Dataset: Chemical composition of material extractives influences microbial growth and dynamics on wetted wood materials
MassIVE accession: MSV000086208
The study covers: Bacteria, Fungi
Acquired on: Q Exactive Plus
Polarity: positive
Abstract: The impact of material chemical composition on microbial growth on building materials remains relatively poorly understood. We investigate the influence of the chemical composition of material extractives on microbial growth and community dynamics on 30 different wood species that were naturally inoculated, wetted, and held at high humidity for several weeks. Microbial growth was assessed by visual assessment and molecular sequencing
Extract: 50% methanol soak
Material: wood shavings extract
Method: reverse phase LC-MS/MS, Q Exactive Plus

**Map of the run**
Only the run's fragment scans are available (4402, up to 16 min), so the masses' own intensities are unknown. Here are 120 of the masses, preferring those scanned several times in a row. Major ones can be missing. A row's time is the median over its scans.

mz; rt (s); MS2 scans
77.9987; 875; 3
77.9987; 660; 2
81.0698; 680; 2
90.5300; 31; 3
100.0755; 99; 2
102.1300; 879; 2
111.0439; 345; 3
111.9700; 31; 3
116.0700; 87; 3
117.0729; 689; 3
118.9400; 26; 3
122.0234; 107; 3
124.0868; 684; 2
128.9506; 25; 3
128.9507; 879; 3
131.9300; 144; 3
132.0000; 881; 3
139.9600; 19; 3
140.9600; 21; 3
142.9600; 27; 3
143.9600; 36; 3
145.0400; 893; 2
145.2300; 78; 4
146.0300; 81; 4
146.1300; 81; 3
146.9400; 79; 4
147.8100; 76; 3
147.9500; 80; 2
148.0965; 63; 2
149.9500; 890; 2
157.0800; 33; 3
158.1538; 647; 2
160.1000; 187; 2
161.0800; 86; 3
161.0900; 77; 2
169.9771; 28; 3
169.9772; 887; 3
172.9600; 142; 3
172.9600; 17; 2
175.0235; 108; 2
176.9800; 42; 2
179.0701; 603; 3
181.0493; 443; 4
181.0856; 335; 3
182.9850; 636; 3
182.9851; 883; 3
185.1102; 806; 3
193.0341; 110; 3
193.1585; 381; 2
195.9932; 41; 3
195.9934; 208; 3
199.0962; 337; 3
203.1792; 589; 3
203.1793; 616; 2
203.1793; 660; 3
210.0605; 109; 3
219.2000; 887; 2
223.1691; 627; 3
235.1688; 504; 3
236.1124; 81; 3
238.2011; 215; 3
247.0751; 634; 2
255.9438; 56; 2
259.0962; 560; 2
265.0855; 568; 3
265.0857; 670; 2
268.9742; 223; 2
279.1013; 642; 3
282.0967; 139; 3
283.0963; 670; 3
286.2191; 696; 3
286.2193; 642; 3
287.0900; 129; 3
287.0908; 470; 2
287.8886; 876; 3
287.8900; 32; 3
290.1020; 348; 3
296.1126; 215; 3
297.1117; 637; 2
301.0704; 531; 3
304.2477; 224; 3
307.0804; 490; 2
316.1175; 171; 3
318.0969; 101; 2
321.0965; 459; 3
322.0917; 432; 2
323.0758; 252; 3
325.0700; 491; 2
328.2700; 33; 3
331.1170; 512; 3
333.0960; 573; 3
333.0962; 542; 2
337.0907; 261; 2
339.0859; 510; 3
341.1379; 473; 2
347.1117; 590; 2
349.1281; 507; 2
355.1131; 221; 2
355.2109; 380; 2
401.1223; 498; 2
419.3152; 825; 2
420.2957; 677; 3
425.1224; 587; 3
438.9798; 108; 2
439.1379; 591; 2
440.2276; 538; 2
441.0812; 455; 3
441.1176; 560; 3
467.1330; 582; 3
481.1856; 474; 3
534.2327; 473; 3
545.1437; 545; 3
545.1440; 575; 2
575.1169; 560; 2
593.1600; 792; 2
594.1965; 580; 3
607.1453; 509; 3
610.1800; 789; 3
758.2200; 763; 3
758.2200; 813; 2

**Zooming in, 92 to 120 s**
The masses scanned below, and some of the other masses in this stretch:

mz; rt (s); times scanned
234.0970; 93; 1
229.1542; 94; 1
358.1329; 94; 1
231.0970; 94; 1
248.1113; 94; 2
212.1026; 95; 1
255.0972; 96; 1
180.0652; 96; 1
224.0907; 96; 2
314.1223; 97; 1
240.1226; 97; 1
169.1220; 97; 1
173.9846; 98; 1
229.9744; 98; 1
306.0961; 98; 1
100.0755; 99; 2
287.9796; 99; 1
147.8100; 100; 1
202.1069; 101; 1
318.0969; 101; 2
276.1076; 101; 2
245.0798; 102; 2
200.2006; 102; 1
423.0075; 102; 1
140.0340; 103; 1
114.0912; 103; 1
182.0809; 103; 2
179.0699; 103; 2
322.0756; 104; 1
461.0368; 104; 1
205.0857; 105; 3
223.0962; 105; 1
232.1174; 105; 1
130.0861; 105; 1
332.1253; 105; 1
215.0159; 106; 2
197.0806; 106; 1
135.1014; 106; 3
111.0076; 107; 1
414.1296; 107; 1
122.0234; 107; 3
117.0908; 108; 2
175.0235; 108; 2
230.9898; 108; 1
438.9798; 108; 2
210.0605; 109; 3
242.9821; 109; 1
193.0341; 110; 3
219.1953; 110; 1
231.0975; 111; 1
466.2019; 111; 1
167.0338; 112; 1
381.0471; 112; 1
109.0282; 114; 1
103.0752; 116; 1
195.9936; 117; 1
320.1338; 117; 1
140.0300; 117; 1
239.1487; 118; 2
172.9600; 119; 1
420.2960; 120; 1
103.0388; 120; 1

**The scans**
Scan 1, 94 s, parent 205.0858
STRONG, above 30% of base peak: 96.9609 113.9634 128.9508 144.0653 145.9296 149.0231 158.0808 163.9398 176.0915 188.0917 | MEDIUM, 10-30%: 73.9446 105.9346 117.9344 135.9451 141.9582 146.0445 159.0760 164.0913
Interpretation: Ion formula probably C12H13O3+. This scan alone may not settle the call. Much of the strong signal is not assigned to this ion.

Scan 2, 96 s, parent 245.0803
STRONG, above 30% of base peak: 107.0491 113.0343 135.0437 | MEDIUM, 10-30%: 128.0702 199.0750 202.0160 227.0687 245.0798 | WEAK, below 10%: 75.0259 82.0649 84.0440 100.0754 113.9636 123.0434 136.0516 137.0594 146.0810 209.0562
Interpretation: Ion formula probably C14H13O4+. This ion alone may not settle the call.
Fragment ions: 245.0798 = C14H13O4+ (precursor); 199.0750 = C13H11O2+ loss of CH2O2; 137.0594 = C8H9O2+; 135.0437 = C8H7O2+; 123.0434 = C7H7O2+; 107.0491 = C7H7O+

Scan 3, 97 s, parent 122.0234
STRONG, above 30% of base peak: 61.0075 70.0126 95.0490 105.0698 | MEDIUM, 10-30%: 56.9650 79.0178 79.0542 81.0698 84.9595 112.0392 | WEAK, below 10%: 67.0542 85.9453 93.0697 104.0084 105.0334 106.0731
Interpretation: Ion formula C6H4NO2+; adduct and structure open. Much of the strong signal is not assigned to this ion.

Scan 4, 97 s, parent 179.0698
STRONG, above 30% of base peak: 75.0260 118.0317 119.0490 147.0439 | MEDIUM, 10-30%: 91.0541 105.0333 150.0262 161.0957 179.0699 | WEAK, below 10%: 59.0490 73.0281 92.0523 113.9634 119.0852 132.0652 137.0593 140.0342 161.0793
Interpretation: Likely formula C10H10O3 ([M+H]+, ion C10H11O3+).
Fragment ions: 179.0699 = C10H11O3+ (precursor); 147.0439 = C9H7O2+ loss of CH4O; 137.0593 = C8H9O2+ loss of C2H2O; 119.0490 = C8H7O+ loss of C2H4O2; 105.0333 = C7H5O+ loss of C3H6O2; 91.0541 = C7H7+ loss of C3H4O3; 73.0281 = C3H5O2+; 59.0490 = C3H7O+

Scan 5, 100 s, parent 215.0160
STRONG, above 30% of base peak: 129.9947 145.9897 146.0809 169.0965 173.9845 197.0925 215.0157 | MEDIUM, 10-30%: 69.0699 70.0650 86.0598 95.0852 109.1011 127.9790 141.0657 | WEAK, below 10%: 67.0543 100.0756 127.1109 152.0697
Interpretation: Not annotated.

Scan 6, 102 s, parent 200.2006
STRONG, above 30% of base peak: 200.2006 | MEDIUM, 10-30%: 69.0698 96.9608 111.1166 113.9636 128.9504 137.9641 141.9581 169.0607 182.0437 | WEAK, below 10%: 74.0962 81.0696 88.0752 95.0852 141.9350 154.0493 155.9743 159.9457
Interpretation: Ion formula probably C12H26NO+. This scan alone may not settle the call.

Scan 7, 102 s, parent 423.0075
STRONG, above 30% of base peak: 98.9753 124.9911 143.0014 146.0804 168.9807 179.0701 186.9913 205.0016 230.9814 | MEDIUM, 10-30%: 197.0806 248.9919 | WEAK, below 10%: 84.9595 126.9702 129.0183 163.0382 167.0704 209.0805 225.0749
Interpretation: By mass alone: 167.0704 C9H11O3+, 146.0804 C6H12NO3+, 129.0183 C5H5O4+.

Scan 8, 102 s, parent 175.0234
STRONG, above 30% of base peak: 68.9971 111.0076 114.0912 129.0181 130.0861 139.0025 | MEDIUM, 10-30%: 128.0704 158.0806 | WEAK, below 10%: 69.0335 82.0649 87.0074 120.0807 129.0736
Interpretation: Ion formula C6H7O6+; adduct and structure open.
Fragment ions: 129.0181 = C5H5O4+ loss of CH2O2; 111.0076 = C5H3O3+ loss of CH2O2 + H2O; 87.0074 = C3H3O3+ loss of C3H4O3; 68.9971 = C3HO2+

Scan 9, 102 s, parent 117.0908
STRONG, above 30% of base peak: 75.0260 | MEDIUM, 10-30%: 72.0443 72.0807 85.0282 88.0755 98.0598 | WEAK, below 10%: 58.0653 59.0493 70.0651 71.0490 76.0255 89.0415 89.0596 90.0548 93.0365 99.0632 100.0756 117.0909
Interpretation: Ion formula probably C6H13O2+. May be an in-source fragment. Much of the strong signal is not assigned to this ion.

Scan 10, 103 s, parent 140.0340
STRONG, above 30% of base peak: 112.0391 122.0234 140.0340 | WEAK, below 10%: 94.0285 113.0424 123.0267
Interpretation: Ion formula C6H6NO3+; adduct and structure open.
Fragment ions: 140.0340 = C6H6NO3+ (precursor); 122.0234 = C6H4NO2+ loss of H2O; 112.0391 = C5H6NO2+ loss of CO; 94.0285 = C5H4NO+ loss of CH2O2

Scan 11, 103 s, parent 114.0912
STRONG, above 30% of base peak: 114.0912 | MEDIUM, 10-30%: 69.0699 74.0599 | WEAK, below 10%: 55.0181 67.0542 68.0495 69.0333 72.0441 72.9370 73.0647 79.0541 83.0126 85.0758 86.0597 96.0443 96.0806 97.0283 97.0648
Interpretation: Ion formula C6H12NO+; adduct and structure open.
Fragment ions: 114.0912 = C6H12NO+ (precursor); 97.0648 = C6H9O+ loss of NH3; 96.0806 = C6H10N+ loss of H2O; 86.0597 = C4H8NO+ loss of C2H4; 79.0541 = C6H7+ loss of H2O + NH3; 74.0599 = C3H8NO+ loss of C3H4; 73.0647 = C4H9O+ loss of C2H3N; 72.0441 = C3H6NO+ loss of C3H6; 69.0699 = C5H9+ loss of CH3NO; 69.0333 = C4H5O+ loss of C2H7N; 68.0495 = C4H6N+ loss of C2H6O; 67.0542 = C5H7+ loss of CH5NO; 55.0181 = C3H3O+ loss of C3H9N

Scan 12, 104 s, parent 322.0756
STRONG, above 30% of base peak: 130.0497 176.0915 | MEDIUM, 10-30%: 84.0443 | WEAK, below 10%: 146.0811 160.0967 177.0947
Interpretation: Ranked ion formulas (unconfirmed): C11H16NO10+ 0.29. By mass alone: 160.0967 C7H14NO3+, 146.0811 C6H12NO3+, 130.0497 C5H8NO3+, 84.0443 C4H6NO+. Possible markers: 84.0443 (glutamate or glutamine fragment).

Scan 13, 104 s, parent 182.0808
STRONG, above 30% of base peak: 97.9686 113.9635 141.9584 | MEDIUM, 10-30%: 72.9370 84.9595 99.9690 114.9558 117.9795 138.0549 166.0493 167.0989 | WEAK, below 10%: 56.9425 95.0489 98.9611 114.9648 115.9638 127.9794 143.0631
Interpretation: Ion formula probably C9H12NO3+. Much of the strong signal is not assigned to this ion.

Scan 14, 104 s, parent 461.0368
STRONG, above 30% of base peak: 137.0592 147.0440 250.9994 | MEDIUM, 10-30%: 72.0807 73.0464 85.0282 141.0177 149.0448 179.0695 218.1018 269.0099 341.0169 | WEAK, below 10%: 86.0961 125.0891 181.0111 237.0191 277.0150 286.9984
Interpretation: By mass alone: 86.0961 C5H12N+, 85.0282 C4H5O2+, 72.0807 C4H10N+.

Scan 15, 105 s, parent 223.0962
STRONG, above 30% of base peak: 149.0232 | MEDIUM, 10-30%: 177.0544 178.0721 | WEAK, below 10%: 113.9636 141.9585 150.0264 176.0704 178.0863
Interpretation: [M+H]+ of C12H14O4; best candidate, uncertain: Diethyl phthalate, CCOC(=O)c1ccccc1C(=O)OCC. This scan alone may not settle the call.
Fragment ions: 177.0544 = C10H9O3+ loss of C2H6O; 149.0232 = C8H5O3+ loss of C4H10O
Possible structures for C12H14O4 [M+H]+ (probability): 68% Diethyl phthalate, CCOC(=O)c1ccccc1C(=O)OCC; 5% 3,3-diethoxy-2-benzofuran-1-one, CCOC1(OCC)OC(=O)c2ccccc21; 4% ethyl 2-hydroxy-3-propanoylbenzoate, CCOC(=O)c1cccc(C(=O)CC)c1O; 23% none of these

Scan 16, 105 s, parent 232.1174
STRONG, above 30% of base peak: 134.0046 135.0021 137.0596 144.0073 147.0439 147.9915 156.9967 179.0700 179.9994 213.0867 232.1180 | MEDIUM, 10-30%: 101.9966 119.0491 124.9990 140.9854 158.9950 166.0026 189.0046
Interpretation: Ion formula probably C10H18NO5+. Much of the strong signal is not assigned to this ion.

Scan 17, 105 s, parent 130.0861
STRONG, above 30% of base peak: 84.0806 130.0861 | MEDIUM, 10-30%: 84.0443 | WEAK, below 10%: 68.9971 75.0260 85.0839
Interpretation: Ion formula C6H12NO2+; adduct and structure open. Class: Carboxylic acids and derivatives.
Fragment ions: 130.0861 = C6H12NO2+ (precursor); 84.0806 = C5H10N+ loss of CH2O2; 84.0443 = C4H6NO+ loss of C2H6O

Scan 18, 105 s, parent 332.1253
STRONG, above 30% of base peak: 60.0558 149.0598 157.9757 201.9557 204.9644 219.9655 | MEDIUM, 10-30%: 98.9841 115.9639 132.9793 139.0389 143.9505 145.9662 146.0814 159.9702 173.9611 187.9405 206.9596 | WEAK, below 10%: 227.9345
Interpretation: By mass alone: 146.0814 C6H12NO3+, 139.0389 C7H7O3+.

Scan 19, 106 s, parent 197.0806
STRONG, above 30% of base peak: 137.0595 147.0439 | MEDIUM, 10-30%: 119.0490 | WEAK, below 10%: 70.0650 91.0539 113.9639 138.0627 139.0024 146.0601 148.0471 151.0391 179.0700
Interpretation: [M+H]+ of C10H12O4; a weak lead is 4Hydroxy3MEthoxyPhenylPropionic acid, COc1cc(CCC(=O)O)ccc1O or something close to it.
Fragment ions: 179.0700 = C10H11O3+ loss of H2O; 147.0439 = C9H7O2+; 137.0595 = C8H9O2+ loss of C2H4O2; 119.0490 = C8H7O+ loss of C2H6O3
Possible structures for C10H12O4 [M+H]+ (probability): 12% 4Hydroxy3MEthoxyPhenylPropionic acid, COc1cc(CCC(=O)O)ccc1O; 9% COc1cc(CC(=O)CO)ccc1O; 8% 1-(4-hydroxy-3-methoxyphenyl)-2-methoxyethanone, COCC(=O)c1ccc(O)c(OC)c1; 71% none of these

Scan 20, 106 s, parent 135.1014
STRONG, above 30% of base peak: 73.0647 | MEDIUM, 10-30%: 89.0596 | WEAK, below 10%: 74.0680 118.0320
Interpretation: Ion formula C6H15O3+; adduct and structure open. Class: Organooxygen compounds.
Fragment ions: 89.0596 = C4H9O2+ loss of C2H6O; 73.0647 = C4H9O+ loss of C2H6O2

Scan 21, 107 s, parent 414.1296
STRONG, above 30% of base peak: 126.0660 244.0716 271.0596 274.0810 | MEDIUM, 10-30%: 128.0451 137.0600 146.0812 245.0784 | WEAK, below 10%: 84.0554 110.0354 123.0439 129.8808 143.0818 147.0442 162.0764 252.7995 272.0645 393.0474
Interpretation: Ranked ion formulas (unconfirmed): C20H20N3O7+ 0.49. By mass alone: 146.0812 C6H12NO3+, 143.0818 C6H11N2O2+, 137.0600 C8H9O2+, 126.0660 C5H8N3O+, 123.0439 C7H7O2+, 84.0554 C3H6N3+.

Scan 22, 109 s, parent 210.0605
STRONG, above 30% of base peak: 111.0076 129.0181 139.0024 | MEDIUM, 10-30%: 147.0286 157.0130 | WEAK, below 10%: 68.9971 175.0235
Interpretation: Level 2: Citric acid | C6H8O7 | [M+NH4]+ | O=C(O)CC(O)(CC(=O)O)C(=O)O Regioisomers cannot be ruled out by MS2. Class: Organic acids and derivatives > Carboxylic acids and derivatives.
Fragment ions: 175.0235 = C6H7O6+ loss of H2O + NH3; 157.0130 = C6H5O5+ loss of 2 H2O + NH3; 147.0286 = C5H7O5+ loss of CH5NO2; 129.0181 = C5H5O4+; 111.0076 = C5H3O3+; 68.9971 = C3HO2+

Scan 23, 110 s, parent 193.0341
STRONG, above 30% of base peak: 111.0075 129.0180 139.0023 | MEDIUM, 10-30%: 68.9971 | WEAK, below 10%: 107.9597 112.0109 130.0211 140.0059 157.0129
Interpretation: Elutes with scan 22, and the two masses fit one molecule, C6H8O7, as [M+NH4]+ there and [M+H]+ here. Citric acid, C6H8O7, [M+H]+, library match (level 2). SMILES O=C(O)CC(O)(CC(=O)O)C(=O)O. Compound class: Organic acids and derivatives / Carboxylic acids and derivatives.
Fragment ions: 157.0129 = C6H5O5+ loss of 2 H2O; 129.0180 = C5H5O4+ loss of CH2O2 + H2O; 111.0075 = C5H3O3+; 68.9971 = C3HO2+

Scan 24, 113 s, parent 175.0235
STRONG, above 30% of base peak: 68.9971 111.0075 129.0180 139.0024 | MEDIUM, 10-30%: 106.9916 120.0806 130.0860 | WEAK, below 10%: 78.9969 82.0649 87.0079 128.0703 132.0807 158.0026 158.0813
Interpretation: Elutes with scan 22, and the two masses fit one molecule, C6H8O7, as [M+NH4]+ there and [M+H-H2O]+ here. Without that clue: Losses from the precursor: 2 H2O to 139.0024, CH2O2 to 129.0180, CH2O2 + H2O to 111.0075. By mass alone: 129.0180 C5H5O4+, 111.0075 C5H3O3+.

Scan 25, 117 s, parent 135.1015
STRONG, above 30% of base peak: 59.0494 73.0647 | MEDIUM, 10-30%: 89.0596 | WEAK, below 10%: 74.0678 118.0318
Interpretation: Ion formula C6H15O3+; adduct and structure open. Class: Organooxygen compounds.
Fragment ions: 89.0596 = C4H9O2+ loss of C2H6O; 73.0647 = C4H9O+ loss of C2H6O2; 59.0494 = C3H7O+ loss of C3H8O2

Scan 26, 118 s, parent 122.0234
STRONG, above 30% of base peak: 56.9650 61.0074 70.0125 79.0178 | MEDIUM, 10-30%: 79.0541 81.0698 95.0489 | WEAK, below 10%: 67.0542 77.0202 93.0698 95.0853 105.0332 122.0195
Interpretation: Ion formula C6H4NO2+; adduct and structure open.

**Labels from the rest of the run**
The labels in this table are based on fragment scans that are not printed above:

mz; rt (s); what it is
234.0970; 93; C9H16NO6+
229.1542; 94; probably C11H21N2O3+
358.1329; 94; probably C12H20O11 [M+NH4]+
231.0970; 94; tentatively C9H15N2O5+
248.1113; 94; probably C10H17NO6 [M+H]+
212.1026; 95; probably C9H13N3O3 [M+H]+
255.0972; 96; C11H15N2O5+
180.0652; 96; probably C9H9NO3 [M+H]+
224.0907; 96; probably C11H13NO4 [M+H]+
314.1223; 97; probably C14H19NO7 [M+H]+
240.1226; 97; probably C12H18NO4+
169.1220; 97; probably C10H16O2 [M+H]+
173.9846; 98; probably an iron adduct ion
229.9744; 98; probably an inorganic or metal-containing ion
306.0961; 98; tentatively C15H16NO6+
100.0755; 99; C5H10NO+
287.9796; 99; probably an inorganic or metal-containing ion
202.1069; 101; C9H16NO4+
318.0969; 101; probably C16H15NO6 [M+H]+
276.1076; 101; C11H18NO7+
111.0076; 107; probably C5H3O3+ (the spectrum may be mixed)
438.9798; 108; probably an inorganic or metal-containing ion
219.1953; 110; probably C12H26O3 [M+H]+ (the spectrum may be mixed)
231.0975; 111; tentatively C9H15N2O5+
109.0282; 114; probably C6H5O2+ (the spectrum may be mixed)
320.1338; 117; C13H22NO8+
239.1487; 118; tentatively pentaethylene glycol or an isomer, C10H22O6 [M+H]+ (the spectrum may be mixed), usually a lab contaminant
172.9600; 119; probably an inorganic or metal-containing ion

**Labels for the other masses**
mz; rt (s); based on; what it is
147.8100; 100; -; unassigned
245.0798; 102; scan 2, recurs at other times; tentatively C14H13O4+ (perhaps background, or a peak's tail)
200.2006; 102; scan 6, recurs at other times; tentatively C12H26NO+ (perhaps background, or a peak's tail)
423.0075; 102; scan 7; unassigned
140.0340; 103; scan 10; C6H6NO3+
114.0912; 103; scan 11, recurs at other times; C6H12NO+ (perhaps background, or a peak's tail)
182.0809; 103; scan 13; tentatively C9H12NO3+ (the spectrum may be mixed)
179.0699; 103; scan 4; probably C10H10O3 [M+H]+
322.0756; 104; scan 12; unassigned
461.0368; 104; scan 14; unassigned
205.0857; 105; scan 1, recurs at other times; tentatively C12H13O3+ (the spectrum may be mixed) (perhaps background, or a peak's tail)
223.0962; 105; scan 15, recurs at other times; tentatively Diethyl phthalate, C12H14O4 [M+H]+, usually a lab contaminant (perhaps background, or a peak's tail)
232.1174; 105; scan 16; tentatively C10H18NO5+ (the spectrum may be mixed)
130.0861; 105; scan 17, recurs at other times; C6H12NO2+ (perhaps background, or a peak's tail)
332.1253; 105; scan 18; unassigned
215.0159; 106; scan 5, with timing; probably [M+Na]+ of the molecule that gives 193.0341 (putatively Citric acid)
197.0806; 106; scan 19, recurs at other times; tentatively 4Hydroxy3MEthoxyPhenylPropionic acid or an isomer, C10H12O4 [M+H]+ (perhaps background, or a peak's tail)
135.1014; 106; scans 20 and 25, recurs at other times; C6H15O3+ (perhaps background, or a peak's tail)
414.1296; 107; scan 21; unassigned
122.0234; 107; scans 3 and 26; probably C6H4NO2+ (the spectrum may be mixed)
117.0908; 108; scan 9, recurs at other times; tentatively C6H13O2+ (the spectrum may be mixed) (perhaps background, or a peak's tail)
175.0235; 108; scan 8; C6H7O6+
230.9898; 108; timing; probably [M+K]+ of the molecule that gives 193.0341 (putatively Citric acid)
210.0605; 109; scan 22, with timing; probably [M+NH4]+ of the molecule that gives 193.0341 (putatively Citric acid)
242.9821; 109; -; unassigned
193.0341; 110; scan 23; putatively Citric acid, C6H8O7 [M+H]+
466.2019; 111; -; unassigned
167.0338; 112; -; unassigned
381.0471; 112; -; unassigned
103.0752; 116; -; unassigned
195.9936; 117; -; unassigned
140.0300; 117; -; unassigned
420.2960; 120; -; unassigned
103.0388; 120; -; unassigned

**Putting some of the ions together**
- At 110 s, 4 masses probably come from one molecule, putatively Citric acid (C6H8O7): 193.0341 [M+H]+, 215.0159 [M+Na]+, 210.0605 [M+NH4]+ and 230.9898 [M+K]+.